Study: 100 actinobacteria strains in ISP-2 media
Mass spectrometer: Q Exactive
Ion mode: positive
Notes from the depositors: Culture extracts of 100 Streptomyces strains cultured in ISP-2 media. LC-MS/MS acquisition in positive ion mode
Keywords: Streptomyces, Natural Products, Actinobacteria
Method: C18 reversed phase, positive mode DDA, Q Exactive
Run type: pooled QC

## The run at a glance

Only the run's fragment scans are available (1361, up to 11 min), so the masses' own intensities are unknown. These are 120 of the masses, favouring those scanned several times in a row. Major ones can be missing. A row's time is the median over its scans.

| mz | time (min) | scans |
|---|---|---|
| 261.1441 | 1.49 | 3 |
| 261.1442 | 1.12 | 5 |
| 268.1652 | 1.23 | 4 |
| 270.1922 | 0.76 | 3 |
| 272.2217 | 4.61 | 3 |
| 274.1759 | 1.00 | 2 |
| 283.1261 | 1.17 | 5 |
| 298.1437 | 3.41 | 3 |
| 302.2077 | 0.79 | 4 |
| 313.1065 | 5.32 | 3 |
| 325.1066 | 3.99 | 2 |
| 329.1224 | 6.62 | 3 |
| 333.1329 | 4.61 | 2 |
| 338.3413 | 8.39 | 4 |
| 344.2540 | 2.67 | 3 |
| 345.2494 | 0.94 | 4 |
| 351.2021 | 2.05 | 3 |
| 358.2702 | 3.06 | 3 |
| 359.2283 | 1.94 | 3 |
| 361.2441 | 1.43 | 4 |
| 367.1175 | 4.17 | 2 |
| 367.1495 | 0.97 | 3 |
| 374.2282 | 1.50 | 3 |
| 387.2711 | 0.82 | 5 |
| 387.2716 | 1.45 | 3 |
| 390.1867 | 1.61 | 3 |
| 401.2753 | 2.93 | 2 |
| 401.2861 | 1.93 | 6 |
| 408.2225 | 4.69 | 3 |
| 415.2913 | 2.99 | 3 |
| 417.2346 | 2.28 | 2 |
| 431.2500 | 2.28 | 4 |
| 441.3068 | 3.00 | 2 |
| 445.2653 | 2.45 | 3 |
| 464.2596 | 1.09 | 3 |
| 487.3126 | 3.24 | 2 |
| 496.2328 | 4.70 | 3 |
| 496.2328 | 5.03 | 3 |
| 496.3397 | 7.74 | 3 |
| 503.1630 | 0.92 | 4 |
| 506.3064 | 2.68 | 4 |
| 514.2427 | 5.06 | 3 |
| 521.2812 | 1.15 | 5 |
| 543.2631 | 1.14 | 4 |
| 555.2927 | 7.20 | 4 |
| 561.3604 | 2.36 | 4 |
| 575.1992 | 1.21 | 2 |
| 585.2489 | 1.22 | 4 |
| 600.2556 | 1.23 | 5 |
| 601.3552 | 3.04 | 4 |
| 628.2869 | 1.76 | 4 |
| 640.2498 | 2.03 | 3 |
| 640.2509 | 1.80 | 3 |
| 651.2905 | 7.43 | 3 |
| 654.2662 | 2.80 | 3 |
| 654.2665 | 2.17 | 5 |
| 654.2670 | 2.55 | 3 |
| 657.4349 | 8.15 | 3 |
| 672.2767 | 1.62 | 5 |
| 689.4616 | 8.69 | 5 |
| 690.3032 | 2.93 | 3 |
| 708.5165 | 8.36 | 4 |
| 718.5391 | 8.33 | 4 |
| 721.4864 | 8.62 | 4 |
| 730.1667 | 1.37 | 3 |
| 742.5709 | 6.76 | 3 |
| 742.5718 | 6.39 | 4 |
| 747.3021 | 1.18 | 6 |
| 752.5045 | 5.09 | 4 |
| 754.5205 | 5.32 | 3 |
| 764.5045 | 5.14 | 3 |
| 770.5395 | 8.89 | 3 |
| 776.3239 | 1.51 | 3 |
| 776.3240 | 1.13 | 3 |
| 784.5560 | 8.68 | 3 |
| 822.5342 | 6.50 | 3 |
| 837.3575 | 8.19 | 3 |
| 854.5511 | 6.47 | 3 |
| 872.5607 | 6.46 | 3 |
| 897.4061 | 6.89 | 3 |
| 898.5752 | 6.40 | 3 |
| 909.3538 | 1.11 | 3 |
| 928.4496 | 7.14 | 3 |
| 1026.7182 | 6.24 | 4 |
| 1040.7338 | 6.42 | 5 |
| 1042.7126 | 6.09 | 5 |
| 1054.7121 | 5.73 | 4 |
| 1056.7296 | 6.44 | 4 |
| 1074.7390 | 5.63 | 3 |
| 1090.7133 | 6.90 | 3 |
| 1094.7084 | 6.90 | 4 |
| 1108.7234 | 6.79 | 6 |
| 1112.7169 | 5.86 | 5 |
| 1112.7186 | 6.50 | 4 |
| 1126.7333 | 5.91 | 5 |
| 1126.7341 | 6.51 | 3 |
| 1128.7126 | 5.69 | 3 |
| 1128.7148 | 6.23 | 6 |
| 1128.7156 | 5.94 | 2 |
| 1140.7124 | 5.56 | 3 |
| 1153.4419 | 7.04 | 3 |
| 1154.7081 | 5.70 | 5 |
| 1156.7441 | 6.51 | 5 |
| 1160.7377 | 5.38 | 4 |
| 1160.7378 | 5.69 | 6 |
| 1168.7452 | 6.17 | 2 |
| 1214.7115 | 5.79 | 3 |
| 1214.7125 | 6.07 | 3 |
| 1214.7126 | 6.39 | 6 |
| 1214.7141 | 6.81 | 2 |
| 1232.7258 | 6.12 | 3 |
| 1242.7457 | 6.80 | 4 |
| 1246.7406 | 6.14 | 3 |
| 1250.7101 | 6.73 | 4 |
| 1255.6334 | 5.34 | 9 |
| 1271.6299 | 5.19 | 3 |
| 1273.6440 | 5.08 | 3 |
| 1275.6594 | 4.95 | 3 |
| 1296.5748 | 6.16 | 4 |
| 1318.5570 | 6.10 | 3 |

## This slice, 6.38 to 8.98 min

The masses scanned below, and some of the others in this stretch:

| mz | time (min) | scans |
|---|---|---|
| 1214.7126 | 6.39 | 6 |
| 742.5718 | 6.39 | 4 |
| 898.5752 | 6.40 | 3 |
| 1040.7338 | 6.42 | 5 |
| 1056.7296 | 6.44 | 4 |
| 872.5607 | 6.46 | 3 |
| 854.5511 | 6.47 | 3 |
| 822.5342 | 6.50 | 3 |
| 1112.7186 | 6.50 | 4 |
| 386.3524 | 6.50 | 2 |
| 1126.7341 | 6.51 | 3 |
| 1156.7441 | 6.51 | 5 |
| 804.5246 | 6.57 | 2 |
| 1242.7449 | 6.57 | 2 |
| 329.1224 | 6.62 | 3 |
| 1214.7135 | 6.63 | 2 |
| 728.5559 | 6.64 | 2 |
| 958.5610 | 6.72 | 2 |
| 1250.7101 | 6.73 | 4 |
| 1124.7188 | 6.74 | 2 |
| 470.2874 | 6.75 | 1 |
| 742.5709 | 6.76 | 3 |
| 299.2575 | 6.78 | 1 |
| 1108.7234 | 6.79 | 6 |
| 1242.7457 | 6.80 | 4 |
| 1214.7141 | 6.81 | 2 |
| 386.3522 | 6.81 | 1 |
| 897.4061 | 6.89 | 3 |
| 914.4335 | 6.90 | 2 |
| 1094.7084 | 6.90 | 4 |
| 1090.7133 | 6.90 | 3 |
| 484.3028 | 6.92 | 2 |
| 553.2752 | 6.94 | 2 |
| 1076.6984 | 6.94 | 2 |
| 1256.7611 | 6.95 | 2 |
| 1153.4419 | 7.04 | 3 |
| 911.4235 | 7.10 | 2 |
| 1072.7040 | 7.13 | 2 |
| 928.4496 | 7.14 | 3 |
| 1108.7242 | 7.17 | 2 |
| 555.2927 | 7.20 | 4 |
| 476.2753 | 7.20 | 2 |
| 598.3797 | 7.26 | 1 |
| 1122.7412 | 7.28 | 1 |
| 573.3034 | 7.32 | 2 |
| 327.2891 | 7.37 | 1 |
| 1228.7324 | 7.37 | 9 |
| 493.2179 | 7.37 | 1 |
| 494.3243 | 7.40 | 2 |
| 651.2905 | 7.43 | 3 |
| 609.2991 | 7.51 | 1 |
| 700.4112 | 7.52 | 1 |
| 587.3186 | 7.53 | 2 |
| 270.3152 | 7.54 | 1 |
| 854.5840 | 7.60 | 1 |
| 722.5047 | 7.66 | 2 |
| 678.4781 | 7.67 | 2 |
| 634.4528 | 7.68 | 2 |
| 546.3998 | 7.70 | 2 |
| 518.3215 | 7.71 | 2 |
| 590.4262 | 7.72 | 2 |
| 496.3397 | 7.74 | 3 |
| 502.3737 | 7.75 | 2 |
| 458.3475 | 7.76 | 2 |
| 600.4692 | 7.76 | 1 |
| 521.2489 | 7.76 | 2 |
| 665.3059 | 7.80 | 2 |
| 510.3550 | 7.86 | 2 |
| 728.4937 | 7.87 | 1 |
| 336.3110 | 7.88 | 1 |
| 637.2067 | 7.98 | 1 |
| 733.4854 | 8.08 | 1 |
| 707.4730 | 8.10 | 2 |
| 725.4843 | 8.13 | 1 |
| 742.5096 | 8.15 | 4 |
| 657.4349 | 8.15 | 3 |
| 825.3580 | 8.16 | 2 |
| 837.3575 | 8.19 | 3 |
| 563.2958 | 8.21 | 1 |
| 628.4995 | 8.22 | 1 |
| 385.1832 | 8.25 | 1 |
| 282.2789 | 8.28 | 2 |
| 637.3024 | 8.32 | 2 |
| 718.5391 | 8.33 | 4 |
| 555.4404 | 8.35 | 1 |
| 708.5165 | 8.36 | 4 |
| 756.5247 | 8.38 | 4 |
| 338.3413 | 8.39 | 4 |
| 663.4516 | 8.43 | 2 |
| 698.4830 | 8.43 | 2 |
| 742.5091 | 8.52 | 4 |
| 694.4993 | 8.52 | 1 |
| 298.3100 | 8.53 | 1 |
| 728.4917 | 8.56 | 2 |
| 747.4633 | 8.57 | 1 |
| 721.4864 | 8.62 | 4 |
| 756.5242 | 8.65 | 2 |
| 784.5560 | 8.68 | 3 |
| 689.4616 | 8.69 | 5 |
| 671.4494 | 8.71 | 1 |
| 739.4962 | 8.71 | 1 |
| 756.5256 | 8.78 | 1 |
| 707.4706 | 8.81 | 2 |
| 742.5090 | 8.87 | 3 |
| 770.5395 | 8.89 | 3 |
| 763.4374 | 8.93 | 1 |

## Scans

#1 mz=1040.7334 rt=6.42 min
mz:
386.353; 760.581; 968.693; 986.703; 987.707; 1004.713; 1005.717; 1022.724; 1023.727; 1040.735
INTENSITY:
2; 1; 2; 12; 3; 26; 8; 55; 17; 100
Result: Mass differences fit H2O to 1022.724, 2 H2O to 1004.713, 3 H2O to 986.703.

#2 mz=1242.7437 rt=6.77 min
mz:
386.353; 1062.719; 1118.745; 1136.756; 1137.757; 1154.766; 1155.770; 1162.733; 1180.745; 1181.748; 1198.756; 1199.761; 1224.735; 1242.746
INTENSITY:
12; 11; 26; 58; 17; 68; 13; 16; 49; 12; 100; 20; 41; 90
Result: Mass differences fit H2O to 1224.735, CO2 to 1198.756.

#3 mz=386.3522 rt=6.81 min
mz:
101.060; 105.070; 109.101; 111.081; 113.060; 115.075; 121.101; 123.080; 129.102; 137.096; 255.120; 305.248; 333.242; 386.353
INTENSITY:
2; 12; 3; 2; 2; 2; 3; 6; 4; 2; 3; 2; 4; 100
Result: Small ions: 137.096 C9H13O+, 129.102 C6H13N2O+, 123.080 C8H11O+, 121.101 C9H13+, 115.075 C6H11O2+, 113.060 C6H9O2+, 111.081 C7H11O+, 109.101 C8H13+, 105.070 C8H9+, 101.060 C5H9O2+.

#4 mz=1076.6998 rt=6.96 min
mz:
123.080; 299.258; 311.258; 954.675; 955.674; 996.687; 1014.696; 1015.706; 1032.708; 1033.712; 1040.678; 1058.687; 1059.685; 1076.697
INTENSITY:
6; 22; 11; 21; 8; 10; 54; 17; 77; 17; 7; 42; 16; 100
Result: Ion formula probably C58H98N3O15+. This ion alone may not settle the call. Estimated probability 0.83.
Peak assignments:
1076.697: C58H98N3O15+ (precursor)
1058.687: C58H96N3O14+ (H2O lost)
1040.678: C58H94N3O13+ (2 H2O lost)
1032.708: C57H98N3O13+ (CO2 lost)
1015.706: C57H97N3O12+•
1014.696: C57H96N3O12+ (CH2O3 lost)
996.687: C57H94N3O11+ (CH4O4 lost)
954.675: C55H92N3O10+
311.258: C19H35O3+
299.258: C18H35O3+
123.080: C8H11O+

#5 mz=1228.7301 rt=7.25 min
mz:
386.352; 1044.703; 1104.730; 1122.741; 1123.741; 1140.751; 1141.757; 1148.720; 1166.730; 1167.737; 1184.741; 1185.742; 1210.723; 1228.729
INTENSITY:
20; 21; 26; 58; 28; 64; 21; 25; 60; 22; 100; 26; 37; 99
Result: C62H106N3O21+; most likely C62H105N3O21 as [M+H]+. No structure assigned. Estimated probability 0.88. Likely class: Carboxylic acids and derivatives.
Possible structures for C62H105N3O21 [M+H]+ (probability):
0.16 19-O-malonylniphimycin, CNC(=N)NCCCC=CCCCC(C)CC(C)C1OC(=O)C(C)C(O)C=CC(C)C(O)CC(O)C(C)C(O)CCC(C)C(O)CC2(O)OC(CC(OC(=O)CC(=O)O)CC(O)CC(O)C(C)C(O)C=CC=CC1C)CC(OC(=O)CC(=O)O)C2O
0.09 Niphimycin D, CN=C(N)NCCCC=CCCCC(C)CC(C)C1OC(=O)C(C)C(O)C=CC(C)C(O)CC(O)C(C)C(O)CCC(C)C(O)CC2(O)OC(CC(O)CC(OC(=O)CC(=O)O)CC(O)C(C)C(O)C=CC=CC1C)CC(OC(=O)CC(=O)O)C2O
0.04 Niphimycin E, CNC(=N)NCCCC=CCCCC(C)CC(C)C1OC(=O)C(C)C(O)C=CC(C)C(O)CC(O)C(C)C(O)CCC(C)C(OC(=O)CC(=O)O)CC2(O)OC(CC(OC(=O)CC(=O)O)CC(O)CC(O)C(C)C(O)C=CC=CC1C)CC(O)C2O
0.03 CNC(=N)NCCCC=CCCCC(C)CC(C)C1OC(=O)C(C)C(O)C=CC(C)C(O)CC(O)C(C)C(O)CCC(C)C(O)CC2(O)OC(CC(OC(=O)CC(=O)O)CC(O)CC(O)C(C)C(O)C=CC=CC1C)CC(O)C2OC(=O)CC(=O)O
0.68 not listed
Peak assignments:
1228.729: C62H106N3O21+ (precursor)
1210.723: C62H104N3O20+ (H2O lost)
1184.741: C61H106N3O19+ (CO2 lost)
1167.737: C61H105N3O18+•
1166.730: C61H104N3O18+ (CH2O3 lost)
1148.720: C61H102N3O17+ (CH4O4 lost)
1140.751: C60H106N3O17+ (C2O4 lost)
1122.741: C60H104N3O16+
1104.730: C60H102N3O15+
386.352: C25H44N3+

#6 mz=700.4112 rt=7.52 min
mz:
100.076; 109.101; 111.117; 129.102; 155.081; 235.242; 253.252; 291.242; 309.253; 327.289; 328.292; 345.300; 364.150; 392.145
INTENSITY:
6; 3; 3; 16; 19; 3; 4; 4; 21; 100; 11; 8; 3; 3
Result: Small ions: 155.081 C7H11N2O2+, 129.102 C6H13N2O+, 100.076 C5H10NO+.

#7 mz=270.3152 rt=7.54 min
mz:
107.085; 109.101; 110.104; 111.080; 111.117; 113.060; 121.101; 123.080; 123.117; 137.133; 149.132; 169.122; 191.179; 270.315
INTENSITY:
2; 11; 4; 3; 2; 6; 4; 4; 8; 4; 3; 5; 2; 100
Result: Ion formula probably C18H40N+.

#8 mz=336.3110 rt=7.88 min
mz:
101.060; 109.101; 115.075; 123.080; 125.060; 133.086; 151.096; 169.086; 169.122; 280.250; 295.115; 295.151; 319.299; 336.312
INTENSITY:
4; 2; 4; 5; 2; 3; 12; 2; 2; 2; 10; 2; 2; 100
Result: Mass differences fit C4H8 to 280.250. Small ions: 151.096 C6H15O4+, 133.086 C6H13O3+, 125.060 C7H9O2+, 123.080 C8H11O+, 115.075 C6H11O2+, 109.101 C8H13+, 101.060 C5H9O2+.

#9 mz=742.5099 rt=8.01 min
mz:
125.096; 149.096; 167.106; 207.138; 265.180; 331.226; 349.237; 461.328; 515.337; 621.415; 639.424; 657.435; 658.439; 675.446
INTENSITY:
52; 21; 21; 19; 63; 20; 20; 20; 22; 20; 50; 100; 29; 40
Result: [M+NH4]+ of C40H68O11; best candidate, uncertain: Nigericin, COC1CC(CC2CCC(C)C(C(C)C(=O)O)O2)OC2(OC(C)(C3CCC(C)(C4OC(C5OC(O)(CO)C(C)CC5C)CC4C)O3)CC2C)C1C. Estimated probability 0.52.
Possible structures for C40H68O11 [M+NH4]+ (probability):
0.52 Nigericin, COC1CC(CC2CCC(C)C(C(C)C(=O)O)O2)OC2(OC(C)(C3CCC(C)(C4OC(C5OC(O)(CO)C(C)CC5C)CC4C)O3)CC2C)C1C
0.14 Abierixin, COC1CC(CC(O)CCC(C)C=C(C)C(=O)O)OC2(OC(C)(C3CCC(C)(C4OC(C5OC(O)(CO)C(C)CC5C)CC4C)O3)CC2C)C1C
0.34 not listed
Peak assignments:
675.446: C39H63O9+
657.435: C39H61O8+
639.424: C39H59O7+
349.237: C21H33O4+
331.226: C21H31O3+
265.180: C16H25O3+
207.138: C13H19O2+
167.106: C10H15O2+
149.096: C10H13O+
125.096: C8H13O+

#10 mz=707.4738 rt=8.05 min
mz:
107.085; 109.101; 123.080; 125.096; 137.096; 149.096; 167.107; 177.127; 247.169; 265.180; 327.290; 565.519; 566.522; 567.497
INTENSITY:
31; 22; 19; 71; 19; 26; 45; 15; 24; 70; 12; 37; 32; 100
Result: Ion formula C40H67O10+; adduct and structure open. Estimated probability 1.00.
Possible structures (probability):
0.20 Nigericin, COC1CC(CC2CCC(C)C(C(C)C(=O)O)O2)OC2(OC(C)(C3CCC(C)(C4OC(C5OC(O)(CO)C(C)CC5C)CC4C)O3)CC2C)C1C as [M+H-H2O]+
0.08 COC1CC(CC2CCC(C)C(C(C)C(=O)O)O2)OC2(OC(C)(C3CCC(C)(C4OC(C5OC(C=O)C(C)CC5C)CC4C)O3)CC2C)C1C as [M+H]+
0.06 Abierixin, COC1CC(CC(O)CCC(C)C=C(C)C(=O)O)OC2(OC(C)(C3CCC(C)(C4OC(C5OC(O)(CO)C(C)CC5C)CC4C)O3)CC2C)C1C as [M+H-H2O]+
0.66 not listed
Peak assignments:
327.290: C20H39O3+
265.180: C16H25O3+
247.169: C16H23O2+
177.127: C12H17O+
167.107: C10H15O2+
149.096: C10H13O+
137.096: C9H13O+
125.096: C8H13O+
123.080: C8H11O+
109.101: C8H13+
107.085: C8H11+

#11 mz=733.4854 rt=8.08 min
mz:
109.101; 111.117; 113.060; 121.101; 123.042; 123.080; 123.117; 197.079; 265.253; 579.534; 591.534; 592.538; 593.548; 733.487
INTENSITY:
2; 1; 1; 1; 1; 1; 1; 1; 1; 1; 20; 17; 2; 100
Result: Small ions: 123.117 C9H15+, 109.101 C8H13+.

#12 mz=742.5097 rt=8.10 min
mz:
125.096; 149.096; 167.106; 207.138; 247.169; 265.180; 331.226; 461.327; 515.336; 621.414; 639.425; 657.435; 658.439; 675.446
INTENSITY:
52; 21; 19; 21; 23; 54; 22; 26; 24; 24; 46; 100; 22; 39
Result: [M+NH4]+ of C40H68O11; best candidate, uncertain: Nigericin, COC1CC(CC2CCC(C)C(C(C)C(=O)O)O2)OC2(OC(C)(C3CCC(C)(C4OC(C5OC(O)(CO)C(C)CC5C)CC4C)O3)CC2C)C1C. Estimated probability 0.53.
Possible structures for C40H68O11 [M+NH4]+ (probability):
0.53 Nigericin, COC1CC(CC2CCC(C)C(C(C)C(=O)O)O2)OC2(OC(C)(C3CCC(C)(C4OC(C5OC(O)(CO)C(C)CC5C)CC4C)O3)CC2C)C1C
0.14 Abierixin, COC1CC(CC(O)CCC(C)C=C(C)C(=O)O)OC2(OC(C)(C3CCC(C)(C4OC(C5OC(O)(CO)C(C)CC5C)CC4C)O3)CC2C)C1C
0.33 not listed
Peak assignments:
675.446: C39H63O9+
657.435: C39H61O8+
639.425: C39H59O7+
461.327: C28H45O5+
331.226: C21H31O3+
265.180: C16H25O3+
247.169: C16H23O2+
207.138: C13H19O2+
167.106: C10H15O2+
149.096: C10H13O+
125.096: C8H13O+

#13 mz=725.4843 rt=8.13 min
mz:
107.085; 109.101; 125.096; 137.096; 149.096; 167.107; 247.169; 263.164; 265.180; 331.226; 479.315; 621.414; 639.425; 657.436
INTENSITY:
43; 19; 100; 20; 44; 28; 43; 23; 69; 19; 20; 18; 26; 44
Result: [M+H]+ of C40H68O11; a weak lead is Nigericin, COC1CC(CC2CCC(C)C(C(C)C(=O)O)O2)OC2(OC(C)(C3CCC(C)(C4OC(C5OC(O)(CO)C(C)CC5C)CC4C)O3)CC2C)C1C or something close to it. Estimated probability 0.69.
Possible structures for C40H68O11 [M+H]+ (probability):
0.19 Nigericin, COC1CC(CC2CCC(C)C(C(C)C(=O)O)O2)OC2(OC(C)(C3CCC(C)(C4OC(C5OC(O)(CO)C(C)CC5C)CC4C)O3)CC2C)C1C
0.13 Abierixin, COC1CC(CC(O)CCC(C)C=C(C)C(=O)O)OC2(OC(C)(C3CCC(C)(C4OC(C5OC(O)(CO)C(C)CC5C)CC4C)O3)CC2C)C1C
0.04 CC1CC(C)C(O)(CO)OC1C1CC(C)C(C2(C)CCC(C3(C)CC(C)C4(OC(CC5CCC(C)C(C(C)C(=O)O)O5)CC(CO)C4C)O3)O2)O1
0.64 not listed
Peak assignments:
657.436: C39H61O8+
639.425: C39H59O7+
621.414: C39H57O6+
331.226: C21H31O3+
265.180: C16H25O3+
263.164: C16H23O3+
247.169: C16H23O2+
167.107: C10H15O2+
149.096: C10H13O+
137.096: C9H13O+
125.096: C8H13O+
109.101: C8H13+
107.085: C8H11+

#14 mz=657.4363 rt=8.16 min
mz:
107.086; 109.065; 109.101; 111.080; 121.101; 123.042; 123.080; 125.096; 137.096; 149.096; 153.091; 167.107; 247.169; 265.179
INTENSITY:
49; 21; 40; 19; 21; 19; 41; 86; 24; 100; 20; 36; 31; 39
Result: C39H61O8+; most likely C39H60O8 as [M+H]+. No structure assigned. Estimated probability 0.77.
Possible structures for C39H60O8 [M+H]+ (probability):
0.23 C=CC=CCCC1OC2CCC3(C)OC4C(O)CC5(C)OC(CCC=C(C)C(C)=CC=O)C(C)CC5OC4CC3OC2CCC1(C)O
0.07 C=CC=CCCC1CC(C)(O)CC2OC3CC4OC5CC(C)C(CCC=C(C)C(C)=CC=O)OC5(C)CC(O)C4OC3(C)CCC2O1
0.70 not listed
Peak assignments:
265.179: C16H25O3+
247.169: C16H23O2+
167.107: C10H15O2+
153.091: C9H13O2+
149.096: C10H13O+
137.096: C9H13O+
125.096: C8H13O+
123.080: C8H11O+
121.101: C9H13+
111.080: C7H11O+
109.101: C8H13+
109.065: C7H9O+
107.086: C8H11+

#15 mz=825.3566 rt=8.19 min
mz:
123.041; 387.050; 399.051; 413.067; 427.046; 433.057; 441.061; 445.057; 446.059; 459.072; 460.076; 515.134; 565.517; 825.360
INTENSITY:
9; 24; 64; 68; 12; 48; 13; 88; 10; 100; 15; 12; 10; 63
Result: Ion formula probably C44H59KNaO11+. This ion alone may not settle the call.

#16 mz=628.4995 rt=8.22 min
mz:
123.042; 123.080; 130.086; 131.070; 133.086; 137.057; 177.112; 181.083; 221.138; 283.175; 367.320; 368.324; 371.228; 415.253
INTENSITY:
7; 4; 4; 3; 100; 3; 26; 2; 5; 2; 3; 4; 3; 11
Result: [M+NH4]+ of C32H66O10; a weak lead is CCCCCCCCCCCCCCOCCOCCOCCOCCOCCOCCOCCOCCOCCO or something close to it. Estimated probability 0.51. Likely class: Organooxygen compounds.
Peak assignments:
415.253: C18H39O10+
221.138: C10H21O5+
177.112: C8H17O4+
133.086: C6H13O3+

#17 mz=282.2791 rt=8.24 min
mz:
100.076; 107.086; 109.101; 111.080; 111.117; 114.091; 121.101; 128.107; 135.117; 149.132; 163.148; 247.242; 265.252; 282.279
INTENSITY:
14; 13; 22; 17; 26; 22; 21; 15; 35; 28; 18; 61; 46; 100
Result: Tentatively the lipid FA 18:1 amide (C18H35NO, [M+H]+). Estimated probability 0.52.
Peak assignments:
282.279: C18H36NO+ (precursor)
265.252: C18H33O+ (NH3 lost)
247.242: C18H31+ (H2O + NH3 lost)
149.132: C11H17+
135.117: C10H15+
128.107: C7H14NO+
121.101: C9H13+
114.091: C6H12NO+
111.117: C8H15+
111.080: C7H11O+
109.101: C8H13+
107.086: C8H11+
100.076: C5H10NO+

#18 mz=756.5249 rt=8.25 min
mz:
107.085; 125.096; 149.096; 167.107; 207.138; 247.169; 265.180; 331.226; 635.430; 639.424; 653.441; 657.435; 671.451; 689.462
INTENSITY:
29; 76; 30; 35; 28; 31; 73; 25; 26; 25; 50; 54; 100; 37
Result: [M+NH4]+ of C41H70O11; a weak lead is COCC1(O)OC(C2CC(C)C(C3(C)CCC(C4(C)CC(C)C5(OC(CC6CCC(C)C(C(C)C(=O)O)O6)CC(OC)C5C)O4)O3)O2)C(C)CC1C or something close to it. Estimated probability 0.52.
Peak assignments:
689.462: C40H65O9+
671.451: C40H63O8+
657.435: C39H61O8+
653.441: C40H61O7+
639.424: C39H59O7+
331.226: C21H31O3+
265.180: C16H25O3+
247.169: C16H23O2+
207.138: C13H19O2+
167.107: C10H15O2+
149.096: C10H13O+
125.096: C8H13O+
107.085: C8H11+

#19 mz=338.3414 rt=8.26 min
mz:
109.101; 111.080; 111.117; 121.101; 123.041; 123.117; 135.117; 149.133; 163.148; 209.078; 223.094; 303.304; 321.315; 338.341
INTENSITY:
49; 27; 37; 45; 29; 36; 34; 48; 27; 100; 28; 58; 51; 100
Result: Tentatively the lipid FA 22:1 amide (C22H43NO, [M+H]+). Estimated probability 0.58.
Peak assignments:
338.341: C22H44NO+ (precursor)
321.315: C22H41O+ (NH3 lost)
303.304: C22H39+ (H2O + NH3 lost)
163.148: C12H19+
149.133: C11H17+
135.117: C10H15+
123.117: C9H15+
121.101: C9H13+
111.117: C8H15+
111.080: C7H11O+
109.101: C8H13+

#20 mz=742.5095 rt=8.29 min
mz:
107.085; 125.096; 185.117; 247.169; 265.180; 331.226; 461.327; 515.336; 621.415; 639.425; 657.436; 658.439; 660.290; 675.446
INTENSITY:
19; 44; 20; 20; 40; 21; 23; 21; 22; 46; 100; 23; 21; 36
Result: [M+NH4]+ of C40H68O11; best candidate, uncertain: Nigericin, COC1CC(CC2CCC(C)C(C(C)C(=O)O)O2)OC2(OC(C)(C3CCC(C)(C4OC(C5OC(O)(CO)C(C)CC5C)CC4C)O3)CC2C)C1C. Estimated probability 0.52.
Possible structures for C40H68O11 [M+NH4]+ (probability):
0.52 Nigericin, COC1CC(CC2CCC(C)C(C(C)C(=O)O)O2)OC2(OC(C)(C3CCC(C)(C4OC(C5OC(O)(CO)C(C)CC5C)CC4C)O3)CC2C)C1C
0.14 Abierixin, COC1CC(CC(O)CCC(C)C=C(C)C(=O)O)OC2(OC(C)(C3CCC(C)(C4OC(C5OC(O)(CO)C(C)CC5C)CC4C)O3)CC2C)C1C
0.34 not listed
Peak assignments:
675.446: C39H63O9+
657.436: C39H61O8+
639.425: C39H59O7+
461.327: C28H45O5+
331.226: C21H31O3+
265.180: C16H25O3+
247.169: C16H23O2+
185.117: C10H17O3+
125.096: C8H13O+
107.085: C8H11+

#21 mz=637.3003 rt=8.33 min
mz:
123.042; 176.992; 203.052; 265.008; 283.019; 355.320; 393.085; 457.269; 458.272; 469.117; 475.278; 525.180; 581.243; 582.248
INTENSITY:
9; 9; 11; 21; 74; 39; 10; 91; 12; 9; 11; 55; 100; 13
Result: Unknown.

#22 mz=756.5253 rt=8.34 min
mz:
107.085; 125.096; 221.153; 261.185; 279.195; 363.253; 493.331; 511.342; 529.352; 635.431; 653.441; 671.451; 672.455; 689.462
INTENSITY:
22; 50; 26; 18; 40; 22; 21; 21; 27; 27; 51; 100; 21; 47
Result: [M+NH4]+ of C41H70O11; a weak lead is COC1CC(CCC2CCC(C)C(C(C)C(=O)O)O2)OC2(OC(C)(C3CCC(C)(C4OC(C5OC(O)(CO)C(C)CC5C)CC4C)O3)CC2C)C1C or something close to it. Estimated probability 0.51.
Peak assignments:
689.462: C40H65O9+
671.451: C40H63O8+
653.441: C40H61O7+
363.253: C22H35O4+
279.195: C17H27O3+
261.185: C17H25O2+
221.153: C14H21O2+
125.096: C8H13O+
107.085: C8H11+

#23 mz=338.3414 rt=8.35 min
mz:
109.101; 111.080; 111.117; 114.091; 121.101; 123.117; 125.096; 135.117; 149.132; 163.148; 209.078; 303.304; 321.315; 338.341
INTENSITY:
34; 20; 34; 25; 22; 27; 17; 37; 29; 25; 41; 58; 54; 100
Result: Tentatively the lipid FA 22:1 amide (C22H43NO, [M+H]+). Estimated probability 0.58.
Peak assignments:
338.341: C22H44NO+ (precursor)
321.315: C22H41O+ (NH3 lost)
303.304: C22H39+ (H2O + NH3 lost)
163.148: C12H19+
149.132: C11H17+
135.117: C10H15+
125.096: C8H13O+
123.117: C9H15+
121.101: C9H13+
114.091: C6H12NO+
111.117: C8H15+
111.080: C7H11O+
109.101: C8H13+

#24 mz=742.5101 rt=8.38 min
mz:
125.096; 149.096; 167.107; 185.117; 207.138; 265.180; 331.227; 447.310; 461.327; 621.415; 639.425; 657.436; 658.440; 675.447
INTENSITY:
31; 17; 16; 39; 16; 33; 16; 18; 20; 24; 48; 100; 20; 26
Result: [M+NH4]+ of C40H68O11; best candidate, uncertain: Nigericin, COC1CC(CC2CCC(C)C(C(C)C(=O)O)O2)OC2(OC(C)(C3CCC(C)(C4OC(C5OC(O)(CO)C(C)CC5C)CC4C)O3)CC2C)C1C. Estimated probability 0.52.
Possible structures for C40H68O11 [M+NH4]+ (probability):
0.52 Nigericin, COC1CC(CC2CCC(C)C(C(C)C(=O)O)O2)OC2(OC(C)(C3CCC(C)(C4OC(C5OC(O)(CO)C(C)CC5C)CC4C)O3)CC2C)C1C
0.14 Abierixin, COC1CC(CC(O)CCC(C)C=C(C)C(=O)O)OC2(OC(C)(C3CCC(C)(C4OC(C5OC(O)(CO)C(C)CC5C)CC4C)O3)CC2C)C1C
0.34 not listed
Peak assignments:
675.447: C39H63O9+
657.436: C39H61O8+
639.425: C39H59O7+
461.327: C28H45O5+
447.310: C27H43O5+
331.227: C21H31O3+
265.180: C16H25O3+
207.138: C13H19O2+
185.117: C10H17O3+
167.107: C10H15O2+
149.096: C10H13O+
125.096: C8H13O+

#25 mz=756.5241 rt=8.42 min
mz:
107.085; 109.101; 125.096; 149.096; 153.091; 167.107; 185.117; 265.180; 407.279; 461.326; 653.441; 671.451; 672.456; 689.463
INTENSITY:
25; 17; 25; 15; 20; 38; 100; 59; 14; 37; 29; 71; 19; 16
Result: C41H74NO11+; most likely C41H70O11 as [M+NH4]+. No structure assigned. Estimated probability 0.96.
Possible structures for C41H70O11 [M+NH4]+ (probability):
0.06 COC(=O)C(C)C1OC(CC2CC(OC)C(C)C3(O2)OC(C)(C2CCC(C)(C4OC(C5OC(O)(CO)C(C)CC5C)CC4C)O2)CC3C)CCC1C (in silico)
0.05 COC1CC(CC2CCC(C)C(C(C)C(=O)O)O2)OC2(OC(C)(C3CCC(C)(C4OC(C5OC(CO)(OC)C(C)CC5C)CC4C)O3)CC2C)C1C
0.04 COCC1(O)OC(C2CC(C)C(C3(C)CCC(C4(C)CC(C)C5(OC(CC6CCC(C)C(C(C)C(=O)O)O6)CC(OC)C5C)O4)O3)O2)C(C)CC1C
0.85 not listed
Peak assignments:
689.463: C40H65O9+
671.451: C40H63O8+
653.441: C40H61O7+
461.326: C28H45O5+
407.279: C24H39O5+
265.180: C16H25O3+
185.117: C10H17O3+
167.107: C10H15O2+
153.091: C9H13O2+
149.096: C10H13O+
125.096: C8H13O+
109.101: C8H13+
107.085: C8H11+

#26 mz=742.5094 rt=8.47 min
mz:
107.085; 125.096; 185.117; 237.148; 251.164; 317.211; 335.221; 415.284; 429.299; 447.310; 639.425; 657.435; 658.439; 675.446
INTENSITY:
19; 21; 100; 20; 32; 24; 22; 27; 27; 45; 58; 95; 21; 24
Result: Likely Nigericin, COC1CC(CC2CCC(C)C(C(C)C(=O)O)O2)OC2(OC(C)(C3CCC(C)(C4OC(C5OC(O)(CO)C(C)CC5C)CC4C)O3)CC2C)C1C or a close isomer (C40H68O11, [M+NH4]+). Estimated probability 0.87.
Possible structures for C40H68O11 [M+NH4]+ (probability):
0.25 Nigericin, COC1CC(CC2CCC(C)C(C(C)C(=O)O)O2)OC2(OC(C)(C3CCC(C)(C4OC(C5OC(O)(CO)C(C)CC5C)CC4C)O3)CC2C)C1C
0.10 Abierixin, COC1CC(CC(O)CCC(C)C=C(C)C(=O)O)OC2(OC(C)(C3CCC(C)(C4OC(C5OC(O)(CO)C(C)CC5C)CC4C)O3)CC2C)C1C
0.04 COC(=O)C(C)C1OC(CC2CC(O)C(C)C3(O2)OC(C)(C2CCC(C)(C4OC(C5OC(O)(CO)C(C)CC5C)CC4C)O2)CC3C)CCC1C (in silico)
0.61 not listed
Peak assignments:
675.446: C39H63O9+
657.435: C39H61O8+
639.425: C39H59O7+
447.310: C27H43O5+
335.221: C20H31O4+
317.211: C20H29O3+
251.164: C15H23O3+
237.148: C14H21O3+
185.117: C10H17O3+
125.096: C8H13O+
107.085: C8H11+

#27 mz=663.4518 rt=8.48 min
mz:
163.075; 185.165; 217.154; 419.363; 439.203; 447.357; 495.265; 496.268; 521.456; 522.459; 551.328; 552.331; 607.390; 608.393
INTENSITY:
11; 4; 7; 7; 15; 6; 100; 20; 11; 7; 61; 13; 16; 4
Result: Likely Tris(2,4-di-tert-butylphenyl)phosphate, CC(C)(C)c1ccc(OP(=O)(Oc2ccc(C(C)(C)C)cc2C(C)(C)C)Oc2ccc(C(C)(C)C)cc2C(C)(C)C)c(C(C)(C)C)c1 (C42H63O4P, [M+H]+). Estimated probability 0.80. Likely class: Organic phosphoric acids and derivatives.
Possible structures for C42H63O4P [M+H]+ (probability):
0.80 Tris(2,4-di-tert-butylphenyl)phosphate, CC(C)(C)c1ccc(OP(=O)(Oc2ccc(C(C)(C)C)cc2C(C)(C)C)Oc2ccc(C(C)(C)C)cc2C(C)(C)C)c(C(C)(C)C)c1
0.20 not listed
Peak assignments:
607.390: C38H56O4P+ (C4H8 lost)
551.328: C34H48O4P+
495.265: C30H40O4P+
439.203: C26H32O4P+
419.363: C24H52O3P+

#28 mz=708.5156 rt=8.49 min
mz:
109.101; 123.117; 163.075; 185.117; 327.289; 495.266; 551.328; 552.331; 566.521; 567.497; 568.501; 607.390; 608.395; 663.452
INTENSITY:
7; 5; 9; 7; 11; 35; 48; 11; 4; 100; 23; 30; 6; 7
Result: Ion formula probably C37H75NO9P+. A better scan would help confirm this.

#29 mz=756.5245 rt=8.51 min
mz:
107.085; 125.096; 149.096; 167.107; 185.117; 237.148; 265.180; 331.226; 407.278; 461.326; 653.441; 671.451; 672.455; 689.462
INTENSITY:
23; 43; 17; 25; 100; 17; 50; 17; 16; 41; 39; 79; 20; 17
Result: C41H74NO11+; most likely C41H70O11 as [M+NH4]+. No structure assigned. Estimated probability 0.97.
Possible structures for C41H70O11 [M+NH4]+ (probability):
0.06 COC(=O)C(C)C1OC(CC2CC(OC)C(C)C3(O2)OC(C)(C2CCC(C)(C4OC(C5OC(O)(CO)C(C)CC5C)CC4C)O2)CC3C)CCC1C (in silico)
0.05 COC1CC(CC2CCC(C)C(C(C)C(=O)O)O2)OC2(OC(C)(C3CCC(C)(C4OC(C5OC(CO)(OC)C(C)CC5C)CC4C)O3)CC2C)C1C
0.04 COCC1(O)OC(C2CC(C)C(C3(C)CCC(C4(C)CC(C)C5(OC(CC6CCC(C)C(C(C)C(=O)O)O6)CC(OC)C5C)O4)O3)O2)C(C)CC1C
0.85 not listed
Peak assignments:
689.462: C40H65O9+
671.451: C40H63O8+
653.441: C40H61O7+
461.326: C28H45O5+
407.278: C24H39O5+
331.226: C21H31O3+
265.180: C16H25O3+
237.148: C14H21O3+
185.117: C10H17O3+
167.107: C10H15O2+
149.096: C10H13O+
125.096: C8H13O+
107.085: C8H11+

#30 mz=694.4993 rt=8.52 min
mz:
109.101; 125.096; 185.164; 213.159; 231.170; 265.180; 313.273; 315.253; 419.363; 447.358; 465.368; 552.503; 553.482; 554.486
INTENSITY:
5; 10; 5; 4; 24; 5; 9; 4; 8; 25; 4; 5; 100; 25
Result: C36H73NO9P+; most likely C36H69O9P as [M+NH4]+. No structure assigned. Estimated probability 0.75. Likely class: Glycerophospholipids.
Peak assignments:
553.482: C34H65O5+
447.358: C25H52O4P+
313.273: C19H37O3+
265.180: C16H25O3+
125.096: C8H13O+
109.101: C8H13+

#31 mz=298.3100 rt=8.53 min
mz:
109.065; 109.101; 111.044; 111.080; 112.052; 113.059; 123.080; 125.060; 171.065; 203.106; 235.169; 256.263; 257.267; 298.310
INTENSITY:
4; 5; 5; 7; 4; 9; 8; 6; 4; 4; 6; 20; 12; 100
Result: Ion formula probably C19H40NO+.

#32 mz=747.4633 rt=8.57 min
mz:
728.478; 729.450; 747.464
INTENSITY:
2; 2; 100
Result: Ion formula C40H68NaO11+; adduct and structure open. A better scan would help confirm this.

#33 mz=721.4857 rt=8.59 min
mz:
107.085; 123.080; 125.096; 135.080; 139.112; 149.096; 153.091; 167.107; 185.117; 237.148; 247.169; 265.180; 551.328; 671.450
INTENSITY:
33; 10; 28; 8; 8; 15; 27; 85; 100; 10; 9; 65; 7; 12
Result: C41H69O10+; most likely C41H68O10 as [M+H]+. No structure assigned. Estimated probability 0.80.
Possible structures for C41H68O10 [M+H]+ (probability):
0.10 COC(=O)C(C)C1OC(CC2CC(OC)C(C)C3(O2)OC(C)(C2CCC(C)(C4OC(C5OC(C=O)C(C)CC5C)CC4C)O2)CC3C)CCC1C (in silico)
0.90 not listed
Peak assignments:
671.450: C40H63O8+
265.180: C16H25O3+
247.169: C16H23O2+
237.148: C14H21O3+
185.117: C10H17O3+
167.107: C10H15O2+
153.091: C9H13O2+
149.096: C10H13O+
139.112: C9H15O+
135.080: C9H11O+
125.096: C8H13O+
123.080: C8H11O+
107.085: C8H11+

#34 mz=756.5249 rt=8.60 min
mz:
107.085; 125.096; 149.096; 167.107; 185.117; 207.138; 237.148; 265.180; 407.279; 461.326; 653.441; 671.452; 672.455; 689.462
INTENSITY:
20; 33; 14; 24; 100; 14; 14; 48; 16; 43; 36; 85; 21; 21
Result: C41H74NO11+; most likely C41H70O11 as [M+NH4]+. No structure assigned. Estimated probability 0.97.
Possible structures for C41H70O11 [M+NH4]+ (probability):
0.06 COC(=O)C(C)C1OC(CC2CC(OC)C(C)C3(O2)OC(C)(C2CCC(C)(C4OC(C5OC(O)(CO)C(C)CC5C)CC4C)O2)CC3C)CCC1C (in silico)
0.05 COC1CC(CC2CCC(C)C(C(C)C(=O)O)O2)OC2(OC(C)(C3CCC(C)(C4OC(C5OC(CO)(OC)C(C)CC5C)CC4C)O3)CC2C)C1C
0.04 COCC1(O)OC(C2CC(C)C(C3(C)CCC(C4(C)CC(C)C5(OC(CC6CCC(C)C(C(C)C(=O)O)O6)CC(OC)C5C)O4)O3)O2)C(C)CC1C
0.85 not listed
Peak assignments:
689.462: C40H65O9+
671.452: C40H63O8+
653.441: C40H61O7+
461.326: C28H45O5+
407.279: C24H39O5+
265.180: C16H25O3+
237.148: C14H21O3+
207.138: C13H19O2+
185.117: C10H17O3+
167.107: C10H15O2+
149.096: C10H13O+
125.096: C8H13O+
107.085: C8H11+

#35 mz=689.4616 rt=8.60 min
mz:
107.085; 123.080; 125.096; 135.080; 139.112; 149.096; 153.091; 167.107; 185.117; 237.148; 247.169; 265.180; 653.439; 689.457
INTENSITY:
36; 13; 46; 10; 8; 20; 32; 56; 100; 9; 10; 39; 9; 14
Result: C40H65O9+; most likely C40H64O9 as [M+H]+. No structure assigned. Estimated probability 0.74.
Peak assignments:
689.457: C40H65O9+ (precursor)
653.439: C40H61O7+ (2 H2O lost)
265.180: C16H25O3+
247.169: C16H23O2+
237.148: C14H21O3+
185.117: C10H17O3+
167.107: C10H15O2+
153.091: C9H13O2+
149.096: C10H13O+
139.112: C9H15O+
135.080: C9H11O+
125.096: C8H13O+
123.080: C8H11O+
107.085: C8H11+

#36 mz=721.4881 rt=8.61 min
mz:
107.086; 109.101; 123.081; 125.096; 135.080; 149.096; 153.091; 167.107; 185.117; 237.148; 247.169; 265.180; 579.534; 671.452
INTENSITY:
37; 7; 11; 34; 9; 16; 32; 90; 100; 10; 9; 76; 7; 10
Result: C41H69O10+; most likely C41H68O10 as [M+H]+. No structure assigned. Estimated probability 0.80.
Possible structures for C41H68O10 [M+H]+ (probability):
0.10 COC(=O)C(C)C1OC(CC2CC(OC)C(C)C3(O2)OC(C)(C2CCC(C)(C4OC(C5OC(C=O)C(C)CC5C)CC4C)O2)CC3C)CCC1C (in silico)
0.90 not listed
Peak assignments:
671.452: C40H63O8+
265.180: C16H25O3+
247.169: C16H23O2+
237.148: C14H21O3+
185.117: C10H17O3+
167.107: C10H15O2+
153.091: C9H13O2+
149.096: C10H13O+
135.080: C9H11O+
125.096: C8H13O+
123.081: C8H11O+
109.101: C8H13+
107.086: C8H11+

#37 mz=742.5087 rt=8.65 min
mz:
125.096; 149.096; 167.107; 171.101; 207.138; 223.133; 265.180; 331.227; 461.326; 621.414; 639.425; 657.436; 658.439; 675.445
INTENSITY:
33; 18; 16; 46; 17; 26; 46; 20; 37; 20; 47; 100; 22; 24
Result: [M+NH4]+ of C40H68O11; best candidate, uncertain: Nigericin, COC1CC(CC2CCC(C)C(C(C)C(=O)O)O2)OC2(OC(C)(C3CCC(C)(C4OC(C5OC(O)(CO)C(C)CC5C)CC4C)O3)CC2C)C1C. Estimated probability 0.53.
Possible structures for C40H68O11 [M+NH4]+ (probability):
0.53 Nigericin, COC1CC(CC2CCC(C)C(C(C)C(=O)O)O2)OC2(OC(C)(C3CCC(C)(C4OC(C5OC(O)(CO)C(C)CC5C)CC4C)O3)CC2C)C1C
0.14 Abierixin, COC1CC(CC(O)CCC(C)C=C(C)C(=O)O)OC2(OC(C)(C3CCC(C)(C4OC(C5OC(O)(CO)C(C)CC5C)CC4C)O3)CC2C)C1C
0.33 not listed
Peak assignments:
675.445: C39H63O9+
657.436: C39H61O8+
639.425: C39H59O7+
461.326: C28H45O5+
331.227: C21H31O3+
265.180: C16H25O3+
223.133: C13H19O3+
207.138: C13H19O2+
171.101: C9H15O3+
167.107: C10H15O2+
149.096: C10H13O+
125.096: C8H13O+

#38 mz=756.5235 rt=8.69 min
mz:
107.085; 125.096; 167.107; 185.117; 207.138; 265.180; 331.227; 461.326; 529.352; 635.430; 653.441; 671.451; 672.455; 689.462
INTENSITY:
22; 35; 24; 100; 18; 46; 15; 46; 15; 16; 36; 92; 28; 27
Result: C41H74NO11+; most likely C41H70O11 as [M+NH4]+. No structure assigned. Estimated probability 0.97.
Possible structures for C41H70O11 [M+NH4]+ (probability):
0.06 COC(=O)C(C)C1OC(CC2CC(OC)C(C)C3(O2)OC(C)(C2CCC(C)(C4OC(C5OC(O)(CO)C(C)CC5C)CC4C)O2)CC3C)CCC1C (in silico)
0.05 COC1CC(CC2CCC(C)C(C(C)C(=O)O)O2)OC2(OC(C)(C3CCC(C)(C4OC(C5OC(CO)(OC)C(C)CC5C)CC4C)O3)CC2C)C1C
0.04 COCC1(O)OC(C2CC(C)C(C3(C)CCC(C4(C)CC(C)C5(OC(CC6CCC(C)C(C(C)C(=O)O)O6)CC(OC)C5C)O4)O3)O2)C(C)CC1C
0.85 not listed
Peak assignments:
689.462: C40H65O9+
671.451: C40H63O8+
653.441: C40H61O7+
461.326: C28H45O5+
331.227: C21H31O3+
265.180: C16H25O3+
207.138: C13H19O2+
185.117: C10H17O3+
167.107: C10H15O2+
125.096: C8H13O+
107.085: C8H11+

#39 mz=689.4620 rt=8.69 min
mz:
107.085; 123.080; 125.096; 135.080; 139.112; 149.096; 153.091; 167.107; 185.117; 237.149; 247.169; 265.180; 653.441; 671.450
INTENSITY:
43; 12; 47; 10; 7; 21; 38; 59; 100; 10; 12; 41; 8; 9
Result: C40H65O9+; most likely C40H64O9 as [M+H]+. No structure assigned. Estimated probability 0.74.
Peak assignments:
671.450: C40H63O8+ (H2O lost)
653.441: C40H61O7+ (2 H2O lost)
265.180: C16H25O3+
247.169: C16H23O2+
237.149: C14H21O3+
185.117: C10H17O3+
167.107: C10H15O2+
153.091: C9H13O2+
149.096: C10H13O+
139.112: C9H15O+
135.080: C9H11O+
125.096: C8H13O+
123.080: C8H11O+
107.085: C8H11+

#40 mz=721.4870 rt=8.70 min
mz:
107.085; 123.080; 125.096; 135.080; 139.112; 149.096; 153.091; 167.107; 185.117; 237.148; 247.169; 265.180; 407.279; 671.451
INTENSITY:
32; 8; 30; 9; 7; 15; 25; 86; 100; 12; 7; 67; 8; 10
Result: C41H69O10+; most likely C41H68O10 as [M+H]+. No structure assigned. Estimated probability 0.80.
Possible structures for C41H68O10 [M+H]+ (probability):
0.10 COC(=O)C(C)C1OC(CC2CC(OC)C(C)C3(O2)OC(C)(C2CCC(C)(C4OC(C5OC(C=O)C(C)CC5C)CC4C)O2)CC3C)CCC1C (in silico)
0.90 not listed
Peak assignments:
671.451: C40H63O8+
407.279: C24H39O5+
265.180: C16H25O3+
247.169: C16H23O2+
237.148: C14H21O3+
185.117: C10H17O3+
167.107: C10H15O2+
153.091: C9H13O2+
149.096: C10H13O+
139.112: C9H15O+
135.080: C9H11O+
125.096: C8H13O+
123.080: C8H11O+
107.085: C8H11+

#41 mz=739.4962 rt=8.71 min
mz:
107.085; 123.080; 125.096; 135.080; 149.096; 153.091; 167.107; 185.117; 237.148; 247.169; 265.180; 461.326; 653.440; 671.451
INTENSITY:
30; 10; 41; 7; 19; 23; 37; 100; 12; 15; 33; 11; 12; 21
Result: C41H71O11+; most likely C41H70O11 as [M+H]+. No structure assigned. Estimated probability 0.83.
Possible structures for C41H70O11 [M+H]+ (probability):
0.06 COC1CC(CC2CCC(C)C(C(C)C(=O)O)O2)OC2(OC(C)(C3CCC(C)(C4OC(C5OC(CO)(OC)C(C)CC5C)CC4C)O3)CC2C)C1C
0.06 COC(=O)C(C)C1OC(CC2CC(OC)C(C)C3(O2)OC(C)(C2CCC(C)(C4OC(C5OC(O)(CO)C(C)CC5C)CC4C)O2)CC3C)CCC1C (in silico)
0.06 COCC1(O)OC(C2CC(C)C(C3(C)CCC(C4(C)CC(C)C5(OC(CC6CCC(C)C(C(C)C(=O)O)O6)CC(OC)C5C)O4)O3)O2)C(C)CC1C
0.82 not listed
Peak assignments:
671.451: C40H63O8+
653.440: C40H61O7+
461.326: C28H45O5+
265.180: C16H25O3+
247.169: C16H23O2+
237.148: C14H21O3+
185.117: C10H17O3+
167.107: C10H15O2+
153.091: C9H13O2+
149.096: C10H13O+
135.080: C9H11O+
125.096: C8H13O+
123.080: C8H11O+
107.085: C8H11+

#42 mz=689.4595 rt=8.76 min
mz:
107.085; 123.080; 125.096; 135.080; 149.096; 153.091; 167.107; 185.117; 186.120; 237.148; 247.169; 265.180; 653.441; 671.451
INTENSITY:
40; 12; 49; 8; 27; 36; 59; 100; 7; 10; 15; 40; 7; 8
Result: C40H65O9+; most likely C40H64O9 as [M+H]+. No structure assigned. Estimated probability 0.74.
Peak assignments:
671.451: C40H63O8+ (H2O lost)
653.441: C40H61O7+ (2 H2O lost)
265.180: C16H25O3+
247.169: C16H23O2+
237.148: C14H21O3+
185.117: C10H17O3+
167.107: C10H15O2+
153.091: C9H13O2+
149.096: C10H13O+
135.080: C9H11O+
125.096: C8H13O+
123.080: C8H11O+
107.085: C8H11+

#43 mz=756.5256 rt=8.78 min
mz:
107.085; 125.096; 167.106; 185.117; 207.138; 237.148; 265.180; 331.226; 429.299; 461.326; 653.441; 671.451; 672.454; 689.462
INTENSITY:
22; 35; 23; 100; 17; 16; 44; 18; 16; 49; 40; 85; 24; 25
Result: C41H74NO11+; most likely C41H70O11 as [M+NH4]+. No structure assigned. Estimated probability 0.97.
Possible structures for C41H70O11 [M+NH4]+ (probability):
0.06 COC(=O)C(C)C1OC(CC2CC(OC)C(C)C3(O2)OC(C)(C2CCC(C)(C4OC(C5OC(O)(CO)C(C)CC5C)CC4C)O2)CC3C)CCC1C (in silico)
0.05 COC1CC(CC2CCC(C)C(C(C)C(=O)O)O2)OC2(OC(C)(C3CCC(C)(C4OC(C5OC(CO)(OC)C(C)CC5C)CC4C)O3)CC2C)C1C
0.04 COCC1(O)OC(C2CC(C)C(C3(C)CCC(C4(C)CC(C)C5(OC(CC6CCC(C)C(C(C)C(=O)O)O6)CC(OC)C5C)O4)O3)O2)C(C)CC1C
0.85 not listed
Peak assignments:
689.462: C40H65O9+
671.451: C40H63O8+
653.441: C40H61O7+
461.326: C28H45O5+
331.226: C21H31O3+
265.180: C16H25O3+
237.148: C14H21O3+
207.138: C13H19O2+
185.117: C10H17O3+
167.106: C10H15O2+
125.096: C8H13O+
107.085: C8H11+

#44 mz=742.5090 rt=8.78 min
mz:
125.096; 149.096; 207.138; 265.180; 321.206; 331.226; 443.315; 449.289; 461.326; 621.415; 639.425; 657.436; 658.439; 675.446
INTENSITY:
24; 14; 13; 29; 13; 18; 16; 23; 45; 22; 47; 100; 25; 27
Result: [M+NH4]+ of C40H68O11; best candidate, uncertain: Nigericin, COC1CC(CC2CCC(C)C(C(C)C(=O)O)O2)OC2(OC(C)(C3CCC(C)(C4OC(C5OC(O)(CO)C(C)CC5C)CC4C)O3)CC2C)C1C. Estimated probability 0.54.
Possible structures for C40H68O11 [M+NH4]+ (probability):
0.54 Nigericin, COC1CC(CC2CCC(C)C(C(C)C(=O)O)O2)OC2(OC(C)(C3CCC(C)(C4OC(C5OC(O)(CO)C(C)CC5C)CC4C)O3)CC2C)C1C
0.14 Abierixin, COC1CC(CC(O)CCC(C)C=C(C)C(=O)O)OC2(OC(C)(C3CCC(C)(C4OC(C5OC(O)(CO)C(C)CC5C)CC4C)O3)CC2C)C1C
0.32 not listed
Peak assignments:
675.446: C39H63O9+
657.436: C39H61O8+
639.425: C39H59O7+
461.326: C28H45O5+
449.289: C26H41O6+
331.226: C21H31O3+
321.206: C19H29O4+
265.180: C16H25O3+
207.138: C13H19O2+
149.096: C10H13O+
125.096: C8H13O+

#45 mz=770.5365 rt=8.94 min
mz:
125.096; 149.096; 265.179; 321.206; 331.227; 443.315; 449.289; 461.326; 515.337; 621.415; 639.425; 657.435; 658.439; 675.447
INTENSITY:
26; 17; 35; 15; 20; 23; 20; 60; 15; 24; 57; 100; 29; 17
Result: C42H76NO11+; most likely C42H72O11 as [M+NH4]+. No structure assigned. Estimated probability 0.77.
Peak assignments:
675.447: C39H63O9+
657.435: C39H61O8+
639.425: C39H59O7+
461.326: C28H45O5+
449.289: C26H41O6+
331.227: C21H31O3+
321.206: C19H29O4+
265.179: C16H25O3+
149.096: C10H13O+
125.096: C8H13O+

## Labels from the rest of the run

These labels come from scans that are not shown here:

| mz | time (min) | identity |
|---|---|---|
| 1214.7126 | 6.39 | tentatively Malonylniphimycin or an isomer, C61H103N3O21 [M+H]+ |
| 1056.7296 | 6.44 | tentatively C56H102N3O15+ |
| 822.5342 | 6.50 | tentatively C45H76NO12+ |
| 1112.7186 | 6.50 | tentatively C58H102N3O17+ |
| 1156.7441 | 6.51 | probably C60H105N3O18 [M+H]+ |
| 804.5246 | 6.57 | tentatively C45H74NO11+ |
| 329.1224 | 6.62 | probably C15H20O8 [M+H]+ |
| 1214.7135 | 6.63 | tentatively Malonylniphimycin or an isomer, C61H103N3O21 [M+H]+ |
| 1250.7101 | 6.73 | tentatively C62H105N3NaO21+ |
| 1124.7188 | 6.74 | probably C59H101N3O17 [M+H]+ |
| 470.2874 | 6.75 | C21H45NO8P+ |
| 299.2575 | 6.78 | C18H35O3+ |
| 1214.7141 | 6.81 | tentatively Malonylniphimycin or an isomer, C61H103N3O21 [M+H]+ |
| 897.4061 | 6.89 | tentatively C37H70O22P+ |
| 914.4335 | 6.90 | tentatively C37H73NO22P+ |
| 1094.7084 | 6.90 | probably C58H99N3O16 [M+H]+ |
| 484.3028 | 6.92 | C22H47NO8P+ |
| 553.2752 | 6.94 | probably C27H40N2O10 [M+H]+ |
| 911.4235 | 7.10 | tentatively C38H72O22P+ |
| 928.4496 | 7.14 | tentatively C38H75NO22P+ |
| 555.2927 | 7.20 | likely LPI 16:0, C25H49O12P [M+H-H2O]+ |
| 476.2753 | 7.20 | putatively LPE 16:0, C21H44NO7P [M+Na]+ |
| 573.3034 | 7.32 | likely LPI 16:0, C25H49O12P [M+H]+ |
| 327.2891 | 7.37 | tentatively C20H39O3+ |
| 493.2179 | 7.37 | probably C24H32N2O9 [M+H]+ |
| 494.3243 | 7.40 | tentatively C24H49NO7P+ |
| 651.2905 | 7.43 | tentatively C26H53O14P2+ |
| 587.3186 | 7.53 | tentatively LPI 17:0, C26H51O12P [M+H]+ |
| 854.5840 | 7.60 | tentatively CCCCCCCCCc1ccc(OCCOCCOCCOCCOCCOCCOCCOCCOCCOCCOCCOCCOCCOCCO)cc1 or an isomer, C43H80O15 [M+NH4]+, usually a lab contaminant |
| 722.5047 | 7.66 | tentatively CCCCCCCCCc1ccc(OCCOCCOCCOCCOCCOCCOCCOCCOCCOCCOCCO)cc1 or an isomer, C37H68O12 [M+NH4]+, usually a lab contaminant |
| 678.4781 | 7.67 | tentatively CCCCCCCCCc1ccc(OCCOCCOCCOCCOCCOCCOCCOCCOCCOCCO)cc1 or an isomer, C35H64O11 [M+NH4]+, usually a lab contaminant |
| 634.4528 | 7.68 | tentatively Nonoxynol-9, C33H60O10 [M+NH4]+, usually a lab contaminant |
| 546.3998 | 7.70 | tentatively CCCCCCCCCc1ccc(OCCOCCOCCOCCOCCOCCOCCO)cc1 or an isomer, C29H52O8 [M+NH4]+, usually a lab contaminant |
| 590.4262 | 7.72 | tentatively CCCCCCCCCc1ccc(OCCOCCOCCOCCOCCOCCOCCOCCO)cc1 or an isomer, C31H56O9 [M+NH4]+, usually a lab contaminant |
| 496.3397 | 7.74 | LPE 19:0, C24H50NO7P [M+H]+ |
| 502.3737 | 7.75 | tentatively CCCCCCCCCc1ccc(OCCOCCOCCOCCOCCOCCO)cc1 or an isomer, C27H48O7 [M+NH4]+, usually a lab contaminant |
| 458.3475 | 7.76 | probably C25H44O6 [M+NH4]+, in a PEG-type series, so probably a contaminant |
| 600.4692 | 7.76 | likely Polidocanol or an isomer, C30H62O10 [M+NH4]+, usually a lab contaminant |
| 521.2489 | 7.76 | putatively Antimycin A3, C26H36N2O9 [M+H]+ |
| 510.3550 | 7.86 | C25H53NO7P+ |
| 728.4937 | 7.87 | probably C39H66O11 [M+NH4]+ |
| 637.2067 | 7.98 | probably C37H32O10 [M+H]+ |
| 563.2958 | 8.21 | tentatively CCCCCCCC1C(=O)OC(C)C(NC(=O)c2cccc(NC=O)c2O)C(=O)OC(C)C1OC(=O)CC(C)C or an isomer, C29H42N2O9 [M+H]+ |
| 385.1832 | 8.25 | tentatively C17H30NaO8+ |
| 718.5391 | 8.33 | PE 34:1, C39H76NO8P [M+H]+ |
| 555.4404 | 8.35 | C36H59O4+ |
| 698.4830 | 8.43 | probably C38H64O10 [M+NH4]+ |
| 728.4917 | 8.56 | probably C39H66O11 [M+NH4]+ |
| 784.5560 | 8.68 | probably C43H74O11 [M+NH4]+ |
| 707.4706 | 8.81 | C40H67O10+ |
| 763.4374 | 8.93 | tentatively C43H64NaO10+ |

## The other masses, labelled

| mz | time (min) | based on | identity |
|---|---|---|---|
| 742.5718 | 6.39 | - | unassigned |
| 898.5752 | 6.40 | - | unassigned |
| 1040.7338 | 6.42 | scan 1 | unassigned |
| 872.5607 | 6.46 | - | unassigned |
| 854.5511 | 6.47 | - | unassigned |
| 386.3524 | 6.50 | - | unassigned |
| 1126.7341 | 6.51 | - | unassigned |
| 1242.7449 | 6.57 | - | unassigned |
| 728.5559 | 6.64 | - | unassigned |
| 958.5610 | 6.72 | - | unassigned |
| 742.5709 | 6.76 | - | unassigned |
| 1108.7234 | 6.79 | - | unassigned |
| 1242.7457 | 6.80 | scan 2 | unassigned |
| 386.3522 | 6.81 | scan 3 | unassigned |
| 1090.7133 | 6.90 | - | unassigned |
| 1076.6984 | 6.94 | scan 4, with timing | probably [M+H-H2O]+ of the molecule that gives 1094.7084 (C58H99N3O16) |
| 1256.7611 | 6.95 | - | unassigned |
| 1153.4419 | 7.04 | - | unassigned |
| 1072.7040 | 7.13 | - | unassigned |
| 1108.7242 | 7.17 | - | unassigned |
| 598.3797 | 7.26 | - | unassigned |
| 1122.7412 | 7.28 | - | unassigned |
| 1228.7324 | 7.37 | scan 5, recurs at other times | probably C62H105N3O21 [M+H]+ (perhaps background, or a peak's tail) |
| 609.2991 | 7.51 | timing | probably [M+Na]+ of the molecule that gives 587.3186 (tentatively LPI 17:0) |
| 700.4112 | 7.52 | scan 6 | unassigned |
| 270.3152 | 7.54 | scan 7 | tentatively C18H40N+ |
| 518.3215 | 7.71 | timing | probably [M+Na]+ of the molecule that gives 496.3397 (LPE 19:0) |
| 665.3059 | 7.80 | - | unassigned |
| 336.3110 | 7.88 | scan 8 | unassigned |
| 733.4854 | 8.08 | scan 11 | unassigned |
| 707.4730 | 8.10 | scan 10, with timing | probably [M+H-H2O]+ of the molecule that gives 725.4843 (tentatively Nigericin or an isomer) |
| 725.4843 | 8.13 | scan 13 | tentatively Nigericin or an isomer, C40H68O11 [M+H]+ |
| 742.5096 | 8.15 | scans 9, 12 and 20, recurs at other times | tentatively Nigericin, C40H68O11 [M+NH4]+ (perhaps background, or a peak's tail) |
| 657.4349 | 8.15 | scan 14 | probably C39H60O8 [M+H]+ |
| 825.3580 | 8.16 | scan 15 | tentatively C44H59KNaO11+ |
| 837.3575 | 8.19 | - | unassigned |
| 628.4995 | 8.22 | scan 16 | tentatively CCCCCCCCCCCCCCOCCOCCOCCOCCOCCOCCOCCOCCOCCO or an isomer, C32H66O10 [M+NH4]+, usually a lab contaminant |
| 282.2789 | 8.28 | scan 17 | tentatively FA 18:1 amide, C18H35NO [M+H]+, usually a lab contaminant |
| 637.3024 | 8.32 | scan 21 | unassigned |
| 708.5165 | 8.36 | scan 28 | tentatively C37H75NO9P+ |
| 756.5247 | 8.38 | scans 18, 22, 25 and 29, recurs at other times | tentatively COCC1(O)OC(C2CC(C)C(C3(C)CCC(C4(C)CC(C)C5(OC(CC6CCC(C)C(C(C)C(=O)O)O6)CC(OC)C5C)O4)O3)O2)C(C)CC1C or an isomer, C41H70O11 [M+NH4]+ (perhaps background, or a peak's tail) |
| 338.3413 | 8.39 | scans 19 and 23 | tentatively FA 22:1 amide, C22H43NO [M+H]+, usually a lab contaminant |
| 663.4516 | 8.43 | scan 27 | likely Tris(2,4-di-tert-butylphenyl)phosphate, C42H63O4P [M+H]+, usually a lab contaminant |
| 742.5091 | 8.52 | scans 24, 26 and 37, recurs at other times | likely Nigericin or an isomer, C40H68O11 [M+NH4]+ (perhaps background, or a peak's tail) |
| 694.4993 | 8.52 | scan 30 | probably C36H69O9P [M+NH4]+ |
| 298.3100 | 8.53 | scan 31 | tentatively C19H40NO+ |
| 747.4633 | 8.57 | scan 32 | probably C40H68NaO11+ |
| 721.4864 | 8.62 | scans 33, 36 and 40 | probably C41H68O10 [M+H]+ |
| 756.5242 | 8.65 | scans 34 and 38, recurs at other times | probably C41H70O11 [M+NH4]+ (perhaps background, or a peak's tail) |
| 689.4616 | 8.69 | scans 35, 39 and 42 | probably C40H64O9 [M+H]+ |
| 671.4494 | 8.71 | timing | probably [M+H-H2O]+ of the molecule that gives 689.4616 (C40H64O9) |
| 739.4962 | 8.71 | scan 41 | probably C41H70O11 [M+H]+ |
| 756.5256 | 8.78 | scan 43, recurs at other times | probably C41H70O11 [M+NH4]+ (perhaps background, or a peak's tail) |
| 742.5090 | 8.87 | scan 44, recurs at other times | tentatively Nigericin, C40H68O11 [M+NH4]+ (perhaps background, or a peak's tail) |
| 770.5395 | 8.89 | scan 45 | probably C42H72O11 [M+NH4]+ |

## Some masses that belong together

- At 6.90 min, 2 masses probably come from one molecule, C58H99N3O16: 1094.7084 [M+H]+ and 1076.6984 [M+H-H2O]+.
- At 7.53 min, 2 masses probably come from one molecule, tentatively LPI 17:0 (C26H51O12P): 587.3186 [M+H]+ and 609.2991 [M+Na]+.
- At 7.74 min, 2 masses probably come from one molecule, LPE 19:0 (C24H50NO7P): 496.3397 [M+H]+ and 518.3215 [M+Na]+.
- At 8.13 min, 2 masses probably come from one molecule, tentatively Nigericin or an isomer (C40H68O11): 725.4843 [M+H]+ and 707.4730 [M+H-H2O]+.
- At 8.69 min, 2 masses probably come from one molecule, C40H64O9: 689.4616 [M+H]+ and 671.4494 [M+H-H2O]+.